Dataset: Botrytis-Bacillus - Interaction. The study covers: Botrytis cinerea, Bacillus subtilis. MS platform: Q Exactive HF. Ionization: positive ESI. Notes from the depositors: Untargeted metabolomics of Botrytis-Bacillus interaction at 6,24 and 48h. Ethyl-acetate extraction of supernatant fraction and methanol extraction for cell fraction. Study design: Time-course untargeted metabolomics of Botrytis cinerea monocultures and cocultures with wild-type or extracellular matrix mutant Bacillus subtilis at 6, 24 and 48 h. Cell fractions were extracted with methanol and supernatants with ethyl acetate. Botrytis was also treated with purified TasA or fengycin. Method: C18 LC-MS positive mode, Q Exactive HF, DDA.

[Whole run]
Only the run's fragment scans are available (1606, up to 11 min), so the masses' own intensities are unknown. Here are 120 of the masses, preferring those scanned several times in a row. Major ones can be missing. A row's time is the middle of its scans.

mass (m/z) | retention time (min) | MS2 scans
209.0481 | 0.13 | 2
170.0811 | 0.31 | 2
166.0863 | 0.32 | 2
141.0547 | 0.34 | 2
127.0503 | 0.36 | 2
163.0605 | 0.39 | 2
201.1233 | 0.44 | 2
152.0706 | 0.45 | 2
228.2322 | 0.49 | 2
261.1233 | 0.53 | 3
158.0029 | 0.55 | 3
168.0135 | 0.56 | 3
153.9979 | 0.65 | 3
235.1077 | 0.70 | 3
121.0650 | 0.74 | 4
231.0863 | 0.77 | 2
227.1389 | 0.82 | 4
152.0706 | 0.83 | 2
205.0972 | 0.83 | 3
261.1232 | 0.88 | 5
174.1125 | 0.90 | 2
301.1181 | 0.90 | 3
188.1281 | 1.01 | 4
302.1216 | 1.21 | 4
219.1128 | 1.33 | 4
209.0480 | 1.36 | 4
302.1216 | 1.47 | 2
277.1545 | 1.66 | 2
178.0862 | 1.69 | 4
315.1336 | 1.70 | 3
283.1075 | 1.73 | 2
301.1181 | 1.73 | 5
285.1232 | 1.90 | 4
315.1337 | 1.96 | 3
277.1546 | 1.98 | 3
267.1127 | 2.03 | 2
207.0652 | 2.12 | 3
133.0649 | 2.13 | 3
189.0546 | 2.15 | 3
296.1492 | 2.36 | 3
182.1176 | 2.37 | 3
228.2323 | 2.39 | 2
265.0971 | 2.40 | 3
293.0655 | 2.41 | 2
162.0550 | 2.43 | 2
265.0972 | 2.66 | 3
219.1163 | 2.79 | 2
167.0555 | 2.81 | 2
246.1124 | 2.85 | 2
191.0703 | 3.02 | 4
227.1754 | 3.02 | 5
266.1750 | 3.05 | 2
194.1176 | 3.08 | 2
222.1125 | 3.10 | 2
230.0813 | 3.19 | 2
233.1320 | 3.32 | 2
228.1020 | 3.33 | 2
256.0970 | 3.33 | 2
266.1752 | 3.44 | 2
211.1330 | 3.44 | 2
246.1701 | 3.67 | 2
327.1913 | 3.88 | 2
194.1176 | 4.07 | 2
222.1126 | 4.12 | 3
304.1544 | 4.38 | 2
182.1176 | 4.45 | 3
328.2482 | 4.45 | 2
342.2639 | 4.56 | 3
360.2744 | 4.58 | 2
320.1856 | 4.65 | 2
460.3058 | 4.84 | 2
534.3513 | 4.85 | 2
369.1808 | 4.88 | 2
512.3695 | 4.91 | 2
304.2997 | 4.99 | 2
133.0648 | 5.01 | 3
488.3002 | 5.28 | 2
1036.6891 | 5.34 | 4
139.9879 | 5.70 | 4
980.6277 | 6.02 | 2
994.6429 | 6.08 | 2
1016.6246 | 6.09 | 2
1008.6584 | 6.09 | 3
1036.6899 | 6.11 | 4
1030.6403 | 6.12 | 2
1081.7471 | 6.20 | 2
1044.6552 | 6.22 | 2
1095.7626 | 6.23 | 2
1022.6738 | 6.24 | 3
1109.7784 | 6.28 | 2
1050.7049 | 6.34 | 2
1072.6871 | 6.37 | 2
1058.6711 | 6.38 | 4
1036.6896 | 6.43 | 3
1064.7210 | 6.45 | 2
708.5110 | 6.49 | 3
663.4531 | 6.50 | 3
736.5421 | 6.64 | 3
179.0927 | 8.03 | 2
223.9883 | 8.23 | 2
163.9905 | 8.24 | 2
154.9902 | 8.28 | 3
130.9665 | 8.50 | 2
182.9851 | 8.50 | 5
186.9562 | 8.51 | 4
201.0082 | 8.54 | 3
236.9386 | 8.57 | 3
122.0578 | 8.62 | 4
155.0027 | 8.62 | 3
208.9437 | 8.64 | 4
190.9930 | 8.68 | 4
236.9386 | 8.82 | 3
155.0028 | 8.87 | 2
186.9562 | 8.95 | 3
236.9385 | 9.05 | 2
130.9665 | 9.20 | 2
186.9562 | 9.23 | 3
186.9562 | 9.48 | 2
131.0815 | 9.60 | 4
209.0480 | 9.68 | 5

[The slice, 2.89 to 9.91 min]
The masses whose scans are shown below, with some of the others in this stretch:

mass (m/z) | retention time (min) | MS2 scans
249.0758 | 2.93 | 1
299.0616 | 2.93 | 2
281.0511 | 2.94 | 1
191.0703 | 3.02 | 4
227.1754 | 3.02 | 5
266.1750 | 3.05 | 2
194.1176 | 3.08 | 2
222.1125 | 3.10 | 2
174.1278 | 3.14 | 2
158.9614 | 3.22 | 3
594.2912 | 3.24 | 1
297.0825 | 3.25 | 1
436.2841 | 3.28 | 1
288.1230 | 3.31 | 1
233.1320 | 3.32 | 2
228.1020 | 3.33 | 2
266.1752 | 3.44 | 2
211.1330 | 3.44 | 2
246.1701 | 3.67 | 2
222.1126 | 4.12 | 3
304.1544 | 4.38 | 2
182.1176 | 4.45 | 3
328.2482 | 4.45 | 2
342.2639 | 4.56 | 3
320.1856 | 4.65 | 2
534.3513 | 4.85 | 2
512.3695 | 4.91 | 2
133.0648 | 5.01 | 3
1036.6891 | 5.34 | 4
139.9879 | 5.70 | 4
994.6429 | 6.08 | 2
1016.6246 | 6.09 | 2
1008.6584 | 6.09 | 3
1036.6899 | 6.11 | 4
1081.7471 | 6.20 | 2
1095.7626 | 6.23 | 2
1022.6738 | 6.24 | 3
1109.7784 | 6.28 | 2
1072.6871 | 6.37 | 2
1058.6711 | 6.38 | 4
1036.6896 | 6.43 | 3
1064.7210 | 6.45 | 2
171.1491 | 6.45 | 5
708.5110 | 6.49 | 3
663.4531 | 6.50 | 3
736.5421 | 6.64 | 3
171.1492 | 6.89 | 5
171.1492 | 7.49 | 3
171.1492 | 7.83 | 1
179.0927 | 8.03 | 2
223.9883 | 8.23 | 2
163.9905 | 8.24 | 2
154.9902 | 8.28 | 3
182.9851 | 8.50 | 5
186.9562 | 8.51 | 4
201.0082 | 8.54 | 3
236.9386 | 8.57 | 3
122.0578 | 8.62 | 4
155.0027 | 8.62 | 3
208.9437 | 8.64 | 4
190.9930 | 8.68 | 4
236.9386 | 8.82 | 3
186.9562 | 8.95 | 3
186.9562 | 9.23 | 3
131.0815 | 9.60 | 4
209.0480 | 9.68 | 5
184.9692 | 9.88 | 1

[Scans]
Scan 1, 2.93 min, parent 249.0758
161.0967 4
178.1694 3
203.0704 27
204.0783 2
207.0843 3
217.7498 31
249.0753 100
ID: Best ion formula, uncertain: C13H13O5+.

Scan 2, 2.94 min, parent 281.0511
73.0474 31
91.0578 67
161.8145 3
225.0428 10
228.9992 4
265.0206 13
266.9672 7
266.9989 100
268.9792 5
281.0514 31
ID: Reads as siloxane background ion.

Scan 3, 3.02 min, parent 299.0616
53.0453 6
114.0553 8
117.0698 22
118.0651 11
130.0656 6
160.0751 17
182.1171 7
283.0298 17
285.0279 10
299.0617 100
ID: Best ion formula, uncertain: C12H16N2O3PS+. A better scan would help confirm this.
Peak assignments:
- 299.0617 precursor
- 283.0298 C11H12N2O3PS+ loss of CH4
- 130.0656 C9H8N+ loss of C3H8NO3PS
- 118.0651 C8H8N+ loss of C4H8NO3PS
- 117.0698 C9H9+ loss of C3H7N2O3PS

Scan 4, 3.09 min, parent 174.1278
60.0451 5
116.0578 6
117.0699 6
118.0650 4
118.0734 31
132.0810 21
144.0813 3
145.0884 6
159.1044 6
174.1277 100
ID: Likely formula C12H15N ([M+H]+, ion C12H16N+).
Possible structures for C12H15N [M+H]+ (probability):
- 2,2,4-Trimethyl-1,2-dihydroquinoline, CC1=CC(C)(C)Nc2ccccc21, p=0.21
- 3-butyl-1H-indole, CCCCc1c[nH]c2ccccc12, p=0.04
- 3-(2-methylpropyl)-1H-indole, CC(C)Cc1c[nH]c2ccccc12, p=0.03
- other, p=0.72
Peak assignments:
- 174.1277 precursor
- 159.1044 C11H13N+•
- 145.0884 C10H11N+•
- 144.0813 C10H10N+ loss of C2H6
- 132.0810 C9H10N+ loss of C3H6
- 118.0650 C8H8N+ loss of C4H8
- 117.0699 C9H9+ loss of C3H7N

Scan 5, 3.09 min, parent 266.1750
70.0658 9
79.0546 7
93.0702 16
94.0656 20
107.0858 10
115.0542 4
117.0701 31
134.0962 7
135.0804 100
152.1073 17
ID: Likely formula C15H23NO3 ([M+H]+, ion C15H24NO3+).
Peak assignments:
- 152.1073 C9H14NO+ loss of C6H10O2
- 135.0804 C9H11O+ loss of C6H13NO2
- 134.0962 C9H12N+ loss of C6H12O3
- 117.0701 C9H9+ loss of C6H15NO3
- 115.0542 C9H7+
- 107.0858 C8H11+ loss of C7H13NO3
- 94.0656 C6H8N+ loss of C9H16O3
- 93.0702 C7H9+ loss of C8H15NO3
- 79.0546 C6H7+ loss of C9H17NO3
- 70.0658 C4H8N+ loss of C11H16O3

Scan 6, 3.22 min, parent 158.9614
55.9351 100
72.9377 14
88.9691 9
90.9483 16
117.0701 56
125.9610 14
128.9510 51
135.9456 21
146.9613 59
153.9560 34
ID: Reads as salt cluster ion.

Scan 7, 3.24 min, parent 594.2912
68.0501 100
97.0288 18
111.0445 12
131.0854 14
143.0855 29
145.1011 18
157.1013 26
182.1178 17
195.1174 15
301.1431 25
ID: Candidate ion formulas, none certain: C30H44NO11+ 0.82. Under C30H44NO11+: assigned ions: 301.1431 C18H21O4+, 195.1174 C15H15+, 182.1178 C10H16NO2+, 157.1013 C12H13+, 145.1011 C11H13+, 143.0855 C11H11+, 131.0854 C10H11+, 111.0445 C6H7O2+, 97.0288 C5H5O2+.

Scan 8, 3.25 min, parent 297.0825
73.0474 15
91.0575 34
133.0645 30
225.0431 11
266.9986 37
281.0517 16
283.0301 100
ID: Reads as metal adduct ion.

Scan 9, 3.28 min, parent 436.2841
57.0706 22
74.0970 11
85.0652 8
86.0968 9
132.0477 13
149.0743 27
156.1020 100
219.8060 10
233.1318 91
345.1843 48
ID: Small ions: 156.1020 C8H14NO2+, 86.0968 C5H12N+, 85.0652 C5H9O+, 74.0970 C4H12N+.

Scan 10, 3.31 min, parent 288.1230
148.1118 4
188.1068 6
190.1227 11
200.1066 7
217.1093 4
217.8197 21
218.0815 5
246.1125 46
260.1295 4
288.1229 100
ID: Likely formula C16H17NO4 ([M+H]+, ion C16H18NO4+).
Peak assignments:
- 288.1229 precursor
- 260.1295 C15H18NO3+ loss of CO
- 246.1125 C14H16NO3+ loss of C2H2O
- 218.0815 C12H12NO3+ loss of C4H6O
- 200.1066 C13H14NO+ loss of C3H4O3
- 190.1227 C12H16NO+ loss of C4H2O3
- 188.1068 C12H14NO+ loss of C4H4O3
- 148.1118 C10H14N+ loss of C6H4O4

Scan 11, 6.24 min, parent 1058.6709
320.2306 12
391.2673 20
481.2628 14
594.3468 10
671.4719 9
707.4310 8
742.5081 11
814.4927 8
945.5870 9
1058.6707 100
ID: Likely formula C53H93N7O13 ([M+Na]+, ion C53H93N7NaO13+).
Peak assignments:
- 1058.6707 precursor
- 945.5870 C47H82N6NaO12+ loss of C6H11NO

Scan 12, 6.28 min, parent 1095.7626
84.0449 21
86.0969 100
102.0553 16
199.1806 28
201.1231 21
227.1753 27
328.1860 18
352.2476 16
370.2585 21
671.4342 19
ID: Best ion formula, uncertain: C56H103N8O13+.
Peak assignments:
- 370.2585 C20H36NO5+
- 328.1860 C13H24N6O4+•
- 227.1753 C12H23N2O2+
- 201.1231 C9H17N2O3+
- 199.1806 C11H23N2O+
- 102.0553 C4H8NO2+
- 86.0969 C5H12N+
- 84.0449 C4H6NO+

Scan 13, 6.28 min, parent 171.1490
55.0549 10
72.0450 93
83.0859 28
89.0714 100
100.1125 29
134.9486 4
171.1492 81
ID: Likely formula C9H18N2O ([M+H]+, ion C9H19N2O+).
Possible structures for C9H18N2O [M+H]+ (probability):
- 3-Cyclohexyl-1,1-dimethylurea, CN(C)C(=O)NC1CCCCC1, p=0.28
- other, p=0.72
Peak assignments:
- 171.1492 precursor
- 100.1125 C6H14N+ loss of C3H5NO
- 89.0714 C3H9N2O+ loss of C6H10
- 83.0859 C6H11+ loss of C3H8N2O
- 72.0450 C3H6NO+ loss of C6H13N
- 55.0549 C4H7+ loss of C5H12N2O

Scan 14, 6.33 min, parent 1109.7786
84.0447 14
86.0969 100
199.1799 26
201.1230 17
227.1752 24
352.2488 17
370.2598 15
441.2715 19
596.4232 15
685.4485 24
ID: Likely formula C57H101N7O13 ([M+NH4]+, ion C57H105N8O13+).
Peak assignments:
- 352.2488 C20H34NO4+
- 227.1752 C12H23N2O2+
- 201.1230 C9H17N2O3+
- 199.1799 C11H23N2O+
- 86.0969 C5H12N+
- 84.0447 C4H6NO+

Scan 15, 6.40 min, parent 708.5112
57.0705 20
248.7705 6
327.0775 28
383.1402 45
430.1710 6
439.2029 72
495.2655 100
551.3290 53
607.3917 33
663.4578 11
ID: Candidate ion formulas, none certain: C44H71NO4P+ 0.22. Small ions: 57.0705 C4H9+.

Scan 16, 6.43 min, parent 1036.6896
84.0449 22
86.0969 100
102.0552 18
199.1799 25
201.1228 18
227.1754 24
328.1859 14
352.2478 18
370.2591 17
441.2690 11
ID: Elutes with scan 11, and the two masses fit one molecule, C53H93N7O13, as [M+Na]+ there and [M+H]+ here. So this ion is probably C53H94N7O13+.
Peak assignments:
- 370.2591 C20H36NO5+
- 328.1859 C13H24N6O4+•
- 227.1754 C12H23N2O2+
- 201.1228 C9H17N2O3+
- 199.1799 C11H23N2O+
- 102.0552 C4H8NO2+
- 86.0969 C5H12N+
- 84.0449 C4H6NO+

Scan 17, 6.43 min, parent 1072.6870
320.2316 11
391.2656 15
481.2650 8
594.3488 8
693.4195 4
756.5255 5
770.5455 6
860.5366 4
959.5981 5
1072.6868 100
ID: Likely formula C54H95N7O13 ([M+Na]+, ion C54H95N7NaO13+).
Possible structures for C54H95N7O13 [M+Na]+ (probability):
- Surfactin D, CC(C)CCCCCCCCCCC1CC(=O)NC(CCC(=O)O)C(=O)NC(CC(C)C)C(=O)NC(CC(C)C)C(=O)NC(C(C)C)C(=O)NC(CC(=O)O)C(=O)NC(CC(C)C)C(=O)NC(CC(C)C)C(=O)O1, p=0.08
- CCCC1NC(=O)C(CCC(=O)O)NC(=O)CC(CCCCCCCCCCCC(C)C)OC(=O)C(C(C)C)NC(=O)C(CC(C)C)NC(=O)C(CC(=O)O)NC(=O)C(CC(C)C)NC(=O)C(CC(C)C)NC1=O, p=0.04
- other, p=0.88
Peak assignments:
- 1072.6868 precursor
- 959.5981 C51H83N4O13+
- 391.2656 C14H36N6NaO5+
- 320.2316 C16H31N3NaO2+

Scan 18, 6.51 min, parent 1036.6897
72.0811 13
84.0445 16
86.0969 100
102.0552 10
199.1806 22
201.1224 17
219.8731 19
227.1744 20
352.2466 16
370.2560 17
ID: This mass peaks at the same time as that of scan 11, and together they fit one molecule, C53H93N7O13, as [M+Na]+ there and [M+H]+ here. That would make the ion C53H94N7O13+.
Peak assignments:
- 352.2466 C16H30N7O2+
- 199.1806 C11H23N2O+
- 102.0552 C4H8NO2+
- 86.0969 C5H12N+
- 84.0445 C4H6NO+
- 72.0811 C4H10N+

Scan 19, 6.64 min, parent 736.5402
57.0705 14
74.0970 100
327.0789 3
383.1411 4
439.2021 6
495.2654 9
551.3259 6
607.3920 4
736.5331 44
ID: Candidate ion formulas, none certain: C48H70N3O3+ 0.16. Small ions: 74.0970 C4H12N+.

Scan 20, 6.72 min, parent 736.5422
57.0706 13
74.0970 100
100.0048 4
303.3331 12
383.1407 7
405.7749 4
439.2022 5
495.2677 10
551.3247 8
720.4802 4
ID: Best ion formula, uncertain: C51H71NNaO+. A better scan would help confirm this.
Peak assignments:
- 495.2677 C35H36NaO+
- 383.1407 C27H20NaO+
- 74.0970 C4H12N+
- 57.0706 C4H9+

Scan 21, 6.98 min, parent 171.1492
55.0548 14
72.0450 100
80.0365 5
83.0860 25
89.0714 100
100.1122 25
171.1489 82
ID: Likely formula C9H18N2O ([M+H]+, ion C9H19N2O+).
Possible structures for C9H18N2O [M+H]+ (probability):
- 3-Cyclohexyl-1,1-dimethylurea, CN(C)C(=O)NC1CCCCC1, p=0.28
- other, p=0.72
Peak assignments:
- 171.1489 precursor
- 100.1122 C6H14N+ loss of C3H5NO
- 89.0714 C3H9N2O+ loss of C6H10
- 83.0860 C6H11+ loss of C3H8N2O
- 72.0450 C3H6NO+ loss of C6H13N
- 55.0548 C4H7+ loss of C5H12N2O

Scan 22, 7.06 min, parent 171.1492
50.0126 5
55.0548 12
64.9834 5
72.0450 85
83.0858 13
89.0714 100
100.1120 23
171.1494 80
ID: Likely formula C9H18N2O ([M+H]+, ion C9H19N2O+).
Possible structures for C9H18N2O [M+H]+ (probability):
- 3-Cyclohexyl-1,1-dimethylurea, CN(C)C(=O)NC1CCCCC1, p=0.28
- other, p=0.72
Peak assignments:
- 171.1494 precursor
- 100.1120 C6H14N+ loss of C3H5NO
- 89.0714 C3H9N2O+ loss of C6H10
- 83.0858 C6H11+ loss of C3H8N2O
- 72.0450 C3H6NO+ loss of C6H13N
- 55.0548 C4H7+ loss of C5H12N2O

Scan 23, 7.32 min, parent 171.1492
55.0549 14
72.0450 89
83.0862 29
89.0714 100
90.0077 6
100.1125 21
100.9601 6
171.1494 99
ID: Likely formula C9H18N2O ([M+H]+, ion C9H19N2O+).
Possible structures for C9H18N2O [M+H]+ (probability):
- 3-Cyclohexyl-1,1-dimethylurea, CN(C)C(=O)NC1CCCCC1, p=0.28
- other, p=0.72
Peak assignments:
- 171.1494 precursor
- 100.1125 C6H14N+ loss of C3H5NO
- 89.0714 C3H9N2O+ loss of C6H10
- 83.0862 C6H11+ loss of C3H8N2O
- 72.0450 C3H6NO+ loss of C6H13N
- 55.0549 C4H7+ loss of C5H12N2O

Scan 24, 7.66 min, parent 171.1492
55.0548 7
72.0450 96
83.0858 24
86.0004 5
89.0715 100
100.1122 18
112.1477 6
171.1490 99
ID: Likely formula C9H18N2O ([M+H]+, ion C9H19N2O+).
Possible structures for C9H18N2O [M+H]+ (probability):
- 3-Cyclohexyl-1,1-dimethylurea, CN(C)C(=O)NC1CCCCC1, p=0.28
- other, p=0.72
Peak assignments:
- 171.1490 precursor
- 100.1122 C6H14N+ loss of C3H5NO
- 89.0715 C3H9N2O+ loss of C6H10
- 83.0858 C6H11+ loss of C3H8N2O
- 72.0450 C3H6NO+ loss of C6H13N
- 55.0548 C4H7+ loss of C5H12N2O

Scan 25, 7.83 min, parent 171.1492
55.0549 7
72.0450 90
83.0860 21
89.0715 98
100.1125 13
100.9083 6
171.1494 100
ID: Likely formula C9H18N2O ([M+H]+, ion C9H19N2O+).
Possible structures for C9H18N2O [M+H]+ (probability):
- 3-Cyclohexyl-1,1-dimethylurea, CN(C)C(=O)NC1CCCCC1, p=0.28
- other, p=0.72
Peak assignments:
- 171.1494 precursor
- 100.1125 C6H14N+ loss of C3H5NO
- 89.0715 C3H9N2O+ loss of C6H10
- 83.0860 C6H11+ loss of C3H8N2O
- 72.0450 C3H6NO+ loss of C6H13N
- 55.0549 C4H7+ loss of C5H12N2O

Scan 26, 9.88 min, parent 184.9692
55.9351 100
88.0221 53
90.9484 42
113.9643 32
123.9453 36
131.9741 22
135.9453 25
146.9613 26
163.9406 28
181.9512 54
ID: Reads as inorganic or metal-containing ion.

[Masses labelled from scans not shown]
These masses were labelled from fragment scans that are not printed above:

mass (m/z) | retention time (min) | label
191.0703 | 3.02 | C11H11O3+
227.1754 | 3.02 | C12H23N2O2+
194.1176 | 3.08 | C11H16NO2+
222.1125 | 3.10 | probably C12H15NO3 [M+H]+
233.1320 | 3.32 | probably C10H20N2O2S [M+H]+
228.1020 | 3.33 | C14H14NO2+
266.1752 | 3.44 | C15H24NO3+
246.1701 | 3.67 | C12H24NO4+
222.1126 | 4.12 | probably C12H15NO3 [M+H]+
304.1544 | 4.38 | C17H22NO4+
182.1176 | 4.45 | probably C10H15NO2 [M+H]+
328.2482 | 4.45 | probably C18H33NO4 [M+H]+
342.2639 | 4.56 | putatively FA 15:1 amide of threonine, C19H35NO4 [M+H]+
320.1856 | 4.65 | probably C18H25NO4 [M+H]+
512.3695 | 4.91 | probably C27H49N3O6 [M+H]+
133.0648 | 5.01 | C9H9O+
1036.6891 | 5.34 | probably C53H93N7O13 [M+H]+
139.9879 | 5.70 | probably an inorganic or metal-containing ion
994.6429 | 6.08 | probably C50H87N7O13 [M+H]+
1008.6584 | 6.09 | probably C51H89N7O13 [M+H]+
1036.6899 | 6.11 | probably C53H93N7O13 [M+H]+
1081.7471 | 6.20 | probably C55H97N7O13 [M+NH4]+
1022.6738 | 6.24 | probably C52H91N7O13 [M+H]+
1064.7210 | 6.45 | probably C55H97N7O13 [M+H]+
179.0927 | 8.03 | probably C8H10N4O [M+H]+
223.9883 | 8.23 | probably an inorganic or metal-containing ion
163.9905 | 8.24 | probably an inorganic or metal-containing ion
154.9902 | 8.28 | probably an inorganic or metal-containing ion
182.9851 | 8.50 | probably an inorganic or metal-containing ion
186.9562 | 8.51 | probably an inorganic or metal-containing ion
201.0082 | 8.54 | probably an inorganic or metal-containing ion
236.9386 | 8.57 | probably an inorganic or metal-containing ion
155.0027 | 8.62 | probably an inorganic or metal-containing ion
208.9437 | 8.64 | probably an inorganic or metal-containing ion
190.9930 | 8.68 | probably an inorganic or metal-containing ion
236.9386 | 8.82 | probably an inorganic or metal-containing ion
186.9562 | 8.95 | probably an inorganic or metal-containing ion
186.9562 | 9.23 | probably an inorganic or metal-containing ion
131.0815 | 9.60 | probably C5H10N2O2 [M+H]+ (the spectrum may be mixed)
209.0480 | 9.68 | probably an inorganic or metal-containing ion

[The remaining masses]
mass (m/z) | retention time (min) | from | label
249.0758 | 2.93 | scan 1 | tentatively C13H13O5+
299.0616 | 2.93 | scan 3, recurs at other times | tentatively C12H16N2O3PS+ (perhaps background, or a peak's tail)
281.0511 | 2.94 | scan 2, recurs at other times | probably a siloxane background ion (perhaps background, or a peak's tail)
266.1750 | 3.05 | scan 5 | probably C15H23NO3 [M+H]+
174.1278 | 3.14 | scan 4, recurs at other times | probably C12H15N [M+H]+ (perhaps background, or a peak's tail)
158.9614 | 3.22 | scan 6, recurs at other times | probably a salt cluster ion (perhaps background, or a peak's tail)
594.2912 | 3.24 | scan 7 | unassigned
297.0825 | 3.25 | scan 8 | probably a metal adduct ion
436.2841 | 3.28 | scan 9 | unassigned
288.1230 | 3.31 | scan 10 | probably C16H17NO4 [M+H]+
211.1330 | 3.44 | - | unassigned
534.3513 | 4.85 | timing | probably [M+Na]+ of the molecule that gives 512.3695 (C27H49N3O6)
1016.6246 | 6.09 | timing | probably [M+Na]+ of the molecule that gives 994.6429 (C50H87N7O13)
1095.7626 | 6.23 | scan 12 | tentatively C56H103N8O13+
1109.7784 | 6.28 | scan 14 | probably C57H101N7O13 [M+NH4]+
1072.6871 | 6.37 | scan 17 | probably C54H95N7O13 [M+Na]+
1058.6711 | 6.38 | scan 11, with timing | probably [M+Na]+ of the molecule that gives 1036.6896 (C53H93N7O13)
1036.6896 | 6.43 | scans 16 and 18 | probably C53H93N7O13 [M+H]+
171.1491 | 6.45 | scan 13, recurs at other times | probably C9H18N2O [M+H]+ (perhaps background, or a peak's tail)
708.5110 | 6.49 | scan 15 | unassigned
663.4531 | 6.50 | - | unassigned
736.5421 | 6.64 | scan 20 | tentatively C51H71NNaO+
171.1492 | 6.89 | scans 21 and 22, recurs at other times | probably C9H18N2O [M+H]+ (perhaps background, or a peak's tail)
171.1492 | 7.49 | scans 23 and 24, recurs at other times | probably C9H18N2O [M+H]+ (perhaps background, or a peak's tail)
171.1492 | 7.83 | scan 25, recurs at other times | probably C9H18N2O [M+H]+ (perhaps background, or a peak's tail)
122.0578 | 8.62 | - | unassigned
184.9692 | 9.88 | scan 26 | probably an inorganic or metal-containing ion

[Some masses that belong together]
- At 4.91 min, 2 masses probably come from one molecule, C27H49N3O6: 512.3695 [M+H]+ and 534.3513 [M+Na]+.
- At 6.08 min, 2 masses probably come from one molecule, C50H87N7O13: 994.6429 [M+H]+ and 1016.6246 [M+Na]+.
- At 6.43 min, 2 masses probably come from one molecule, C53H93N7O13: 1036.6896 [M+H]+ and 1058.6711 [M+Na]+.